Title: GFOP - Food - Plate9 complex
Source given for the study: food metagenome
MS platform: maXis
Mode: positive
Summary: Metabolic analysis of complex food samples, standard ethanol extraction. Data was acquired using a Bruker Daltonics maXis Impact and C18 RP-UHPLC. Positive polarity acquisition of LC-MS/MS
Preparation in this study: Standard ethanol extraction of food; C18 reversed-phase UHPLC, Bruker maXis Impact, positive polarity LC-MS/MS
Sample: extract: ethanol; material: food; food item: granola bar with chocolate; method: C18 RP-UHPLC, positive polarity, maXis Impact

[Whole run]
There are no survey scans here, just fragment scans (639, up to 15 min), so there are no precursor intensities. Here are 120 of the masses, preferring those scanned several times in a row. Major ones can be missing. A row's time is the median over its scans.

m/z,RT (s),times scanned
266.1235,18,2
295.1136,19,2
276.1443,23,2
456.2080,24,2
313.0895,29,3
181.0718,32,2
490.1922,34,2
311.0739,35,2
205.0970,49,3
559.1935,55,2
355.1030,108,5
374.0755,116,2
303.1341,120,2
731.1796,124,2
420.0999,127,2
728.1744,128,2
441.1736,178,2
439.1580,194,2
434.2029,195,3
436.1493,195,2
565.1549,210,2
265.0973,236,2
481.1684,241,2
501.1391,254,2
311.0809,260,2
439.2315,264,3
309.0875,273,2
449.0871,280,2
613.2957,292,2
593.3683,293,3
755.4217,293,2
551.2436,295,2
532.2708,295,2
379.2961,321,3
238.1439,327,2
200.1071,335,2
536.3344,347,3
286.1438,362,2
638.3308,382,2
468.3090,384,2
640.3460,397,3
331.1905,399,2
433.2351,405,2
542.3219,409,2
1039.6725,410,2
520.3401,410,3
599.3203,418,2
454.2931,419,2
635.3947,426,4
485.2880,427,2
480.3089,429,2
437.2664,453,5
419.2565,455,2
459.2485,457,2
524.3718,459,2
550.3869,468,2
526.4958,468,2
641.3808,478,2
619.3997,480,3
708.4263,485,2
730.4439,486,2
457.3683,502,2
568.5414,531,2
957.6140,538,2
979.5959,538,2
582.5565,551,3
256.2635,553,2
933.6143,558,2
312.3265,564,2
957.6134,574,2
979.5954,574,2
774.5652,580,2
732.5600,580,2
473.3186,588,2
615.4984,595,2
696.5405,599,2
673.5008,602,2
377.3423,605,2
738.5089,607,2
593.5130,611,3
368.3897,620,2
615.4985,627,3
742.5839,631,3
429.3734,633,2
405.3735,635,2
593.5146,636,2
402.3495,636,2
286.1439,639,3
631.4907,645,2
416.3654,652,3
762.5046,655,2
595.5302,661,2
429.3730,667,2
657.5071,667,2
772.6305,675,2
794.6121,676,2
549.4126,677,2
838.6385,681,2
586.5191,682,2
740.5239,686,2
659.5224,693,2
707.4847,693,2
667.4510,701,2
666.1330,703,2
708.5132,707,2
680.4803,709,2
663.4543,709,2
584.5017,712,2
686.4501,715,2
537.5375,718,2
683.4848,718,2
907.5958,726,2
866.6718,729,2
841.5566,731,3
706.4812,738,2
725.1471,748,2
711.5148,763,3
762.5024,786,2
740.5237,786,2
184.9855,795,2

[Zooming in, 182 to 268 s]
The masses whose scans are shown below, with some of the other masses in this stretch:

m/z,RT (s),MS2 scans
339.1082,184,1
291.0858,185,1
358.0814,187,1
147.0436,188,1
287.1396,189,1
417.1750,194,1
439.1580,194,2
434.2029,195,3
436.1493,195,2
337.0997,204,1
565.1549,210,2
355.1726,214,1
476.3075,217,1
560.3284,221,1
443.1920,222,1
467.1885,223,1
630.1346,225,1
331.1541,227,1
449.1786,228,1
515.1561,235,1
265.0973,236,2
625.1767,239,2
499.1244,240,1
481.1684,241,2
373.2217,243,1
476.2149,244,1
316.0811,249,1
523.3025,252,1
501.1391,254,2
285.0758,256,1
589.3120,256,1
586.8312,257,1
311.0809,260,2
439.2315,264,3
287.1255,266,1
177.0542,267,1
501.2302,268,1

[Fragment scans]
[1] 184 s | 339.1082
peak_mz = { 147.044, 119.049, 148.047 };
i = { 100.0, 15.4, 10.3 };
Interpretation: Tentatively 4-P-Coumaroylquinic acid, O=C(C=Cc1ccc(O)cc1)OC1C(O)CC(O)(C(=O)O)CC1O or a related isomer (C16H18O8, [M+H]+). Estimated probability 0.58.
Annotated peaks: 147.044 = C9H7O2+ | 119.049 = C8H7O+

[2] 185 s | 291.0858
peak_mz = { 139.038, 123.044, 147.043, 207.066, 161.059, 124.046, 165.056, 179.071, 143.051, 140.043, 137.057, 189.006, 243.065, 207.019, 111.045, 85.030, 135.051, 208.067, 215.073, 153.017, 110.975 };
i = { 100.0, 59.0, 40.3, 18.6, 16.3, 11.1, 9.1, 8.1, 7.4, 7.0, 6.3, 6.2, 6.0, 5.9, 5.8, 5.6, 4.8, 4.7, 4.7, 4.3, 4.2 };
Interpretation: Tentative composition C15H15O6+. This spectrum alone may not be enough to confirm it. Estimated probability 0.51.
Annotated peaks: 243.065 = C14H11O4+ (loss of CH4O2) | 179.071 = C10H11O3+ | 161.059 = C10H9O2+ | 153.017 = C7H5O4+ | 139.038 = C7H7O3+ | 123.044 = C7H7O2+

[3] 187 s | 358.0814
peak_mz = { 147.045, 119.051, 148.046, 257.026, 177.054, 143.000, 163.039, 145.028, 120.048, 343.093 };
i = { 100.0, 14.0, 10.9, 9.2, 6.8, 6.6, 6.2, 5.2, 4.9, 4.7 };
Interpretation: No confident match or formula.

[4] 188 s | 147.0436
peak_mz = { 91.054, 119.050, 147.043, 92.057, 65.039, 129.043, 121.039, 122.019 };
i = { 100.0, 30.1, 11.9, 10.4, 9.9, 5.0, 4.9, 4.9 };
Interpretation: Ion formula C9H7O2+; adduct and structure open. Estimated probability 1.00.
Annotated peaks: 147.043 = C9H7O2+ (precursor) | 91.054 = C7H7+ (loss of C2O2) | 65.039 = C5H5+ (loss of C4H2O2)

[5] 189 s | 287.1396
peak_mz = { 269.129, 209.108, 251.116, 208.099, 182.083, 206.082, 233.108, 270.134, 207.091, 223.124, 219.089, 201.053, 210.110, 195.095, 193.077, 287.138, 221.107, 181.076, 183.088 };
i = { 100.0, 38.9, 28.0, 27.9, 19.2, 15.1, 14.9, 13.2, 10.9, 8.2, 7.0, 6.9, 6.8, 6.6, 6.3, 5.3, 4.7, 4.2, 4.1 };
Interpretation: Likely formula C16H18N2O3 ([M+H]+, ion C16H19N2O3+). Estimated probability 1.00. Likely class: Harmala alkaloids.
Annotated peaks: 287.138 = C16H19N2O3+ (precursor) | 269.129 = C16H17N2O2+ (loss of H2O) | 233.108 = C16H13N2+ (loss of 3 H2O) | 221.107 = C15H13N2+ | 208.099 = C14H12N2+• | 207.091 = C14H11N2+ | 201.053 = C12H9O3+ (loss of C4H10N2) | 182.083 = C12H10N2+• | 181.076 = C12H9N2+
Possible structures for C16H18N2O3 [M+H]+ (probability): 5-(9H-pyrido[3,4-b]indol-1-yl)pentane-1,2,5-triol, OCC(O)CCC(O)c1nccc2c1[nH]c1ccccc12 (in silico) 7% | CC(C(O)CO)C(O)c1nccc2c1[nH]c1ccccc12 (in silico) 5% | OCC(O)C(O)CCc1nccc2c1[nH]c1ccccc12 (in silico) 3% | none of these 85%

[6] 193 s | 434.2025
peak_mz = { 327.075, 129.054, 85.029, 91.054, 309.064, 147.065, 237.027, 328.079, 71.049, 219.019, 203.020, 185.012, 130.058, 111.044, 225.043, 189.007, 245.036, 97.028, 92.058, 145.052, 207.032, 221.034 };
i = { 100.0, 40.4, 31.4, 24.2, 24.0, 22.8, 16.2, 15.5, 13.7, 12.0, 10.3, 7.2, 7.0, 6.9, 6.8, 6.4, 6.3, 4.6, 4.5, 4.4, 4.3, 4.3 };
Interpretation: Ion formula C19H32NO10+; adduct and structure open. Estimated probability 1.00. Likely class: Organooxygen compounds.
Annotated peaks: 237.027 = C10H7NO6+• | 147.065 = C6H11O4+ | 129.054 = C6H9O3+ | 111.044 = C6H7O2+ | 97.028 = C5H5O2+ | 91.054 = C7H7+ | 85.029 = C4H5O2+ | 71.049 = C4H7O+

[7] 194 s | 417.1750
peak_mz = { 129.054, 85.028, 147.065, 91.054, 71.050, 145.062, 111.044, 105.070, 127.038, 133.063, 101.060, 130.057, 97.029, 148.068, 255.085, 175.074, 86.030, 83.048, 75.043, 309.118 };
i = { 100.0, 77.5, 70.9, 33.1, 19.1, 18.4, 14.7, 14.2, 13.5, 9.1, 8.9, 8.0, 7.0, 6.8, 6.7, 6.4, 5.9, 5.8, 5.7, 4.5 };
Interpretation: Likely formula C19H28O10 ([M+H]+, ion C19H29O10+). Estimated probability 0.95. Likely class: Organooxygen compounds.
Annotated peaks: 309.118 = C12H21O9+ | 255.085 = C12H15O6+ | 147.065 = C6H11O4+ | 129.054 = C6H9O3+ | 127.038 = C6H7O3+ | 111.044 = C6H7O2+ | 105.070 = C8H9+ | 101.060 = C5H9O2+ | 97.029 = C5H5O2+ | 91.054 = C7H7+ | 85.028 = C4H5O2+ | 83.048 = C5H7O+ | 71.050 = C4H7O+

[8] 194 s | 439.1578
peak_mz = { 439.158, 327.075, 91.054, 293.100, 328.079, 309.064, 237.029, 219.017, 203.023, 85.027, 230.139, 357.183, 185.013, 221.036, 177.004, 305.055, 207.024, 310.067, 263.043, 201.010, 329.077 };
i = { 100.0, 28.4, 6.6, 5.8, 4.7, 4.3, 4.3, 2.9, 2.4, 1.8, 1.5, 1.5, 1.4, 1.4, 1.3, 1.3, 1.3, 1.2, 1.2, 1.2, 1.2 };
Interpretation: Comes out with scan 7, and together they fit one molecule, C19H28O10, as [M+H]+ there and [M+Na]+ here. The ion is then C19H28NaO10+.

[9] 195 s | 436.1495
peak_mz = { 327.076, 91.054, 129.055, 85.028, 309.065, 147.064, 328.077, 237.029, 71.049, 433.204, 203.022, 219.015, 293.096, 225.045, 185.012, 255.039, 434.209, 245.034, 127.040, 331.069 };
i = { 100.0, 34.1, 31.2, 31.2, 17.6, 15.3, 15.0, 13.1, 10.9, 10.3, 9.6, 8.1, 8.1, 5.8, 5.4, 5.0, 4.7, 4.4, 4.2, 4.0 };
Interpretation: Fragments with one fitting formula: 129.055 C6H9O3+, 91.054 C7H7+, 85.028 C4H5O2+, 71.049 C4H7O+.

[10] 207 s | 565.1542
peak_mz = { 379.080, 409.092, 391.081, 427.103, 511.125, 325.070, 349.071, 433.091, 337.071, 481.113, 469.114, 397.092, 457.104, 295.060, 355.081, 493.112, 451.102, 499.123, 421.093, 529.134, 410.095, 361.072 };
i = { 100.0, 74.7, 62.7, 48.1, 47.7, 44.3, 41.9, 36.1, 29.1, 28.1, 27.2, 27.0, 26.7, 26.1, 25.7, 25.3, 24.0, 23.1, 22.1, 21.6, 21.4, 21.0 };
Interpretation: Ion formula C26H29O14+; adduct and structure open.

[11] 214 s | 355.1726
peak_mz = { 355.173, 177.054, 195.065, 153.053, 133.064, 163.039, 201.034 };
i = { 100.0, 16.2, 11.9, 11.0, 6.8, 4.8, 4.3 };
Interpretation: Tentative composition C16H28NaO7+. This spectrum alone may not be enough to confirm it. Estimated probability 0.69.
Annotated peaks: 355.173 = C16H28NaO7+ (precursor) | 195.065 = C10H11O4+ | 177.054 = C10H9O3+ | 163.039 = C9H7O3+ | 133.064 = C9H9O+

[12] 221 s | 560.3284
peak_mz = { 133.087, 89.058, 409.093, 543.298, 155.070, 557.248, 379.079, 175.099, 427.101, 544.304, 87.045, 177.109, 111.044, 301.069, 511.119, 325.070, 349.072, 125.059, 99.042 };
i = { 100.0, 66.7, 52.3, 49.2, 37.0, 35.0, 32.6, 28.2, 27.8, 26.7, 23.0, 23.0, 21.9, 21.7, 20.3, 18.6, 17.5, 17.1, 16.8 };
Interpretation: Fragments with one fitting formula: 155.070 C8H11O3+, 111.044 C6H7O2+.

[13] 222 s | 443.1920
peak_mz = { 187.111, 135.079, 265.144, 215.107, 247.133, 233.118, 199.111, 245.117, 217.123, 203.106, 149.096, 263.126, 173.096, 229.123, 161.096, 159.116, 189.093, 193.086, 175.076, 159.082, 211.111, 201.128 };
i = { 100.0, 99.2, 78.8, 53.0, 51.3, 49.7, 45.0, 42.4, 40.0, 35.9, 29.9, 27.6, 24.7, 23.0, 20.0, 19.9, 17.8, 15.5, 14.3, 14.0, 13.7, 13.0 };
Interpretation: Likely formula C21H30O10 ([M+H]+, ion C21H31O10+). Estimated probability 0.94. Likely class: Prenol lipids.
Annotated peaks: 265.144 = C15H21O4+ | 263.126 = C15H19O4+ | 247.133 = C15H19O3+ | 245.117 = C15H17O3+ | 215.107 = C14H15O2+ | 211.111 = C15H15O+ | 203.106 = C13H15O2+ | 201.128 = C14H17O+ | 199.111 = C14H15O+ | 193.086 = C11H13O3+ | 187.111 = C13H15O+ | 173.096 = C12H13O+ | 161.096 = C11H13O+ | 159.116 = C12H15+ | 149.096 = C10H13O+ | 135.079 = C9H11O+
Possible structures for C21H30O10 [M+H]+ (probability): CC(C=CC1(O)C(C)=CC(=O)CC1(C)COC1OC(CO)C(O)C(O)C1O)=CC(=O)O 8% | CC(C=CC1(O)C(COC2OC(CO)C(O)C(O)C2O)=CC(=O)CC1(C)C)=CC(=O)O 5% | none of these 87%

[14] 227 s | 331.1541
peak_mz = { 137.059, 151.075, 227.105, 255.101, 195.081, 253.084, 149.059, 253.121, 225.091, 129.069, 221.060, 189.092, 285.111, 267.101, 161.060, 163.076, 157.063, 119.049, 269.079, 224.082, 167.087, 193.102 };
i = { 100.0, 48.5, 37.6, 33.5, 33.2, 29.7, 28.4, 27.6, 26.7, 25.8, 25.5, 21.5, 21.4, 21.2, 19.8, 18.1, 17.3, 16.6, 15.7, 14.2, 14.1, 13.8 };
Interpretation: Likely formula C19H22O5 ([M+H]+, ion C19H23O5+). Estimated probability 0.96.
Annotated peaks: 285.111 = C17H17O4+ (loss of C2H6O) | 269.079 = C16H13O4+ | 267.101 = C17H15O3+ | 255.101 = C16H15O3+ (loss of C3H8O2) | 253.121 = C17H17O2+ (loss of C2H6O3) | 253.084 = C16H13O3+ | 225.091 = C15H13O2+ | 224.082 = C15H12O2+• | 193.102 = C15H13+ | 163.076 = C10H11O2+ | 151.075 = C9H11O2+ | 149.059 = C9H9O2+ | 137.059 = C8H9O2+ | 129.069 = C10H9+ | 119.049 = C8H7O+

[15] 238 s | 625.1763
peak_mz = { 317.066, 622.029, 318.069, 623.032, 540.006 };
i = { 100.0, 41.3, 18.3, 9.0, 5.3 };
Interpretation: Ion formula C28H33O16+; adduct and structure open. Estimated probability 0.95. Likely class: Flavonoids. This scan alone may not settle the call.
Annotated peaks: 317.066 = C16H13O7+

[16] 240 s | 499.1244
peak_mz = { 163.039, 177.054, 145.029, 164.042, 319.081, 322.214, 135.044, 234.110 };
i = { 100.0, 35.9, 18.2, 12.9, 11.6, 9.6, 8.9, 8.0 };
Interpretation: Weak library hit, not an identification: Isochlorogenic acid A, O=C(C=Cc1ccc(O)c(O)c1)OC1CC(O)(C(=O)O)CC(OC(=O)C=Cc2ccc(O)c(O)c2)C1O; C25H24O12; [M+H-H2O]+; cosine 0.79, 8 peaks.

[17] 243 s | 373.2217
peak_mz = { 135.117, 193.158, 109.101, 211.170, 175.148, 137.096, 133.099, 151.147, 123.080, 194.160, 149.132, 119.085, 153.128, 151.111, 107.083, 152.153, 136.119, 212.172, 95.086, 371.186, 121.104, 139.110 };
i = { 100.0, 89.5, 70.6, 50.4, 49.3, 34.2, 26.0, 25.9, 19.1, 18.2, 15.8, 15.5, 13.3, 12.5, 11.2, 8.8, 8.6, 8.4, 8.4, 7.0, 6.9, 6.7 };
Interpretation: Likely formula C19H32O7 ([M+H]+, ion C19H33O7+). Estimated probability 0.96. Likely class: Fatty Acyls.
Annotated peaks: 193.158 = C13H21O+ | 175.148 = C13H19+ | 153.128 = C10H17O+ | 151.147 = C11H19+ | 151.111 = C10H15O+ | 149.132 = C11H17+ | 137.096 = C9H13O+ | 135.117 = C10H15+ | 123.080 = C8H11O+ | 119.085 = C9H11+ | 109.101 = C8H13+ | 95.086 = C7H11+
Possible structures for C19H32O7 [M+H]+ (probability): CC1=CC(=O)CC(C)(C)C1CCC(C)OC1OC(CO)C(O)C(O)C1O 12% | none of these 88%

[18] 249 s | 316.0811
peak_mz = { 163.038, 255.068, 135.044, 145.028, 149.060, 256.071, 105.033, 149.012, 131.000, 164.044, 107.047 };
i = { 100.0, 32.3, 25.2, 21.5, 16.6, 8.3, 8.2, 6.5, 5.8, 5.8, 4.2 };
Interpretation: Ion formula C16H14NO6+; adduct and structure open. Estimated probability 1.00. Likely class: Cinnamic acids and derivatives.
Annotated peaks: 163.038 = C9H7O3+ | 149.060 = C9H9O2+ | 145.028 = C9H5O2+ | 135.044 = C8H7O2+ | 105.033 = C7H5O+

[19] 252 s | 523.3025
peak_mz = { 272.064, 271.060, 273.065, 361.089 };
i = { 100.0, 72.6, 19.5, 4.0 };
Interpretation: Tentative composition C30H44NaO6+. Estimated probability 0.62.
Annotated peaks: 272.064 = C13H13NaO5+• | 271.060 = C15H11O5+

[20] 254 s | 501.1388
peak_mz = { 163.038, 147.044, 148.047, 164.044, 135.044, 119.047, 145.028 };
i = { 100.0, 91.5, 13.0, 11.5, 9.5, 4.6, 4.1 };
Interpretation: Likely formula C25H24O11 ([M+H]+, ion C25H25O11+). Estimated probability 0.99. Likely class: Organooxygen compounds.
Annotated peaks: 163.038 = C9H7O3+ | 147.044 = C9H7O2+ | 145.028 = C9H5O2+ | 135.044 = C8H7O2+
Possible structures for C25H24O11 [M+H]+ (probability): O=C(C=Cc1ccc(O)c(O)c1)OC1CC(O)(C(=O)O)CC(O)C1OC(=O)C=Cc1ccc(O)cc1 6% | O=C(C=Cc1cccc(O)c1)OC1CC(O)(C(=O)O)CC(O)C1OC(=O)C=Cc1ccc(O)c(O)c1 6% | none of these 88%

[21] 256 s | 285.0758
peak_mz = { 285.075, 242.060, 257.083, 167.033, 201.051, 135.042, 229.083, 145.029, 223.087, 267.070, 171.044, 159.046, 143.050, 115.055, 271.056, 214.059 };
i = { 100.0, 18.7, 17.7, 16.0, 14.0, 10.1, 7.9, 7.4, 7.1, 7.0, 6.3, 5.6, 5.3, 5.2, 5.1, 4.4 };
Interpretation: Ion formula C16H13O5+; adduct and structure open.

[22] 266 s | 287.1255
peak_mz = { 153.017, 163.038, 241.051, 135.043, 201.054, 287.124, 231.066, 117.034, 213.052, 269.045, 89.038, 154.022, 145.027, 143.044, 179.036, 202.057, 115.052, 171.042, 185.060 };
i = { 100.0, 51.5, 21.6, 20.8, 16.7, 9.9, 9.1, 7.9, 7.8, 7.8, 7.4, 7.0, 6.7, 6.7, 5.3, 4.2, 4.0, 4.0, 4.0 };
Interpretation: Likely calcium adduct ion: CaC9H24N2O4Na+. Estimated probability 0.50.

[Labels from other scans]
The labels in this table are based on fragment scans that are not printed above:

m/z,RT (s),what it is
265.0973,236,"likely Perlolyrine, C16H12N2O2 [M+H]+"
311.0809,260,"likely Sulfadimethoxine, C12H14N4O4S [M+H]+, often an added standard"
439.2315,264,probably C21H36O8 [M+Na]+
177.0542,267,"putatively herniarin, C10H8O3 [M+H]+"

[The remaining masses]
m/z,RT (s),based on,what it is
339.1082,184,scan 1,"tentatively 4-P-Coumaroylquinic acid or an isomer, C16H18O8 [M+H]+"
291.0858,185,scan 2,tentatively C15H15O6+
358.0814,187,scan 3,unknown
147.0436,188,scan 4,C9H7O2+
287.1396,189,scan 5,probably C16H18N2O3 [M+H]+
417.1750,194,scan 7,probably C19H28O10 [M+H]+
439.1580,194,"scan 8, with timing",probably [M+Na]+ of the molecule that gives 417.1750 (C19H28O10)
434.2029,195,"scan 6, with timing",probably [M+NH4]+ of the molecule that gives 417.1750 (C19H28O10)
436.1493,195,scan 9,unknown
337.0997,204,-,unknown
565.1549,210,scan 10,probably C26H29O14+
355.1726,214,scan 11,tentatively C16H28NaO7+
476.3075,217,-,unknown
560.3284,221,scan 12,unknown
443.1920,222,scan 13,probably C21H30O10 [M+H]+
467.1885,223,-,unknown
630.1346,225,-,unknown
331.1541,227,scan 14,probably C19H22O5 [M+H]+
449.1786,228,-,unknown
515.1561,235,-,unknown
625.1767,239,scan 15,probably C28H33O16+
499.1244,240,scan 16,unknown
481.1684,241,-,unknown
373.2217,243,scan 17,probably C19H32O7 [M+H]+
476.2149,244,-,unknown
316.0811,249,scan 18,C16H14NO6+
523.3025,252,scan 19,tentatively C30H44NaO6+
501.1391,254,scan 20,probably C25H24O11 [M+H]+
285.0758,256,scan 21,probably C16H13O5+
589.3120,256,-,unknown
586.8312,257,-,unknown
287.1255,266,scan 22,probably a calcium adduct ion
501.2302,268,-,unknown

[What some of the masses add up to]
- At 194 s, 3 masses probably come from one molecule, C19H28O10: 417.1750 [M+H]+, 439.1580 [M+Na]+ and 434.2029 [M+NH4]+.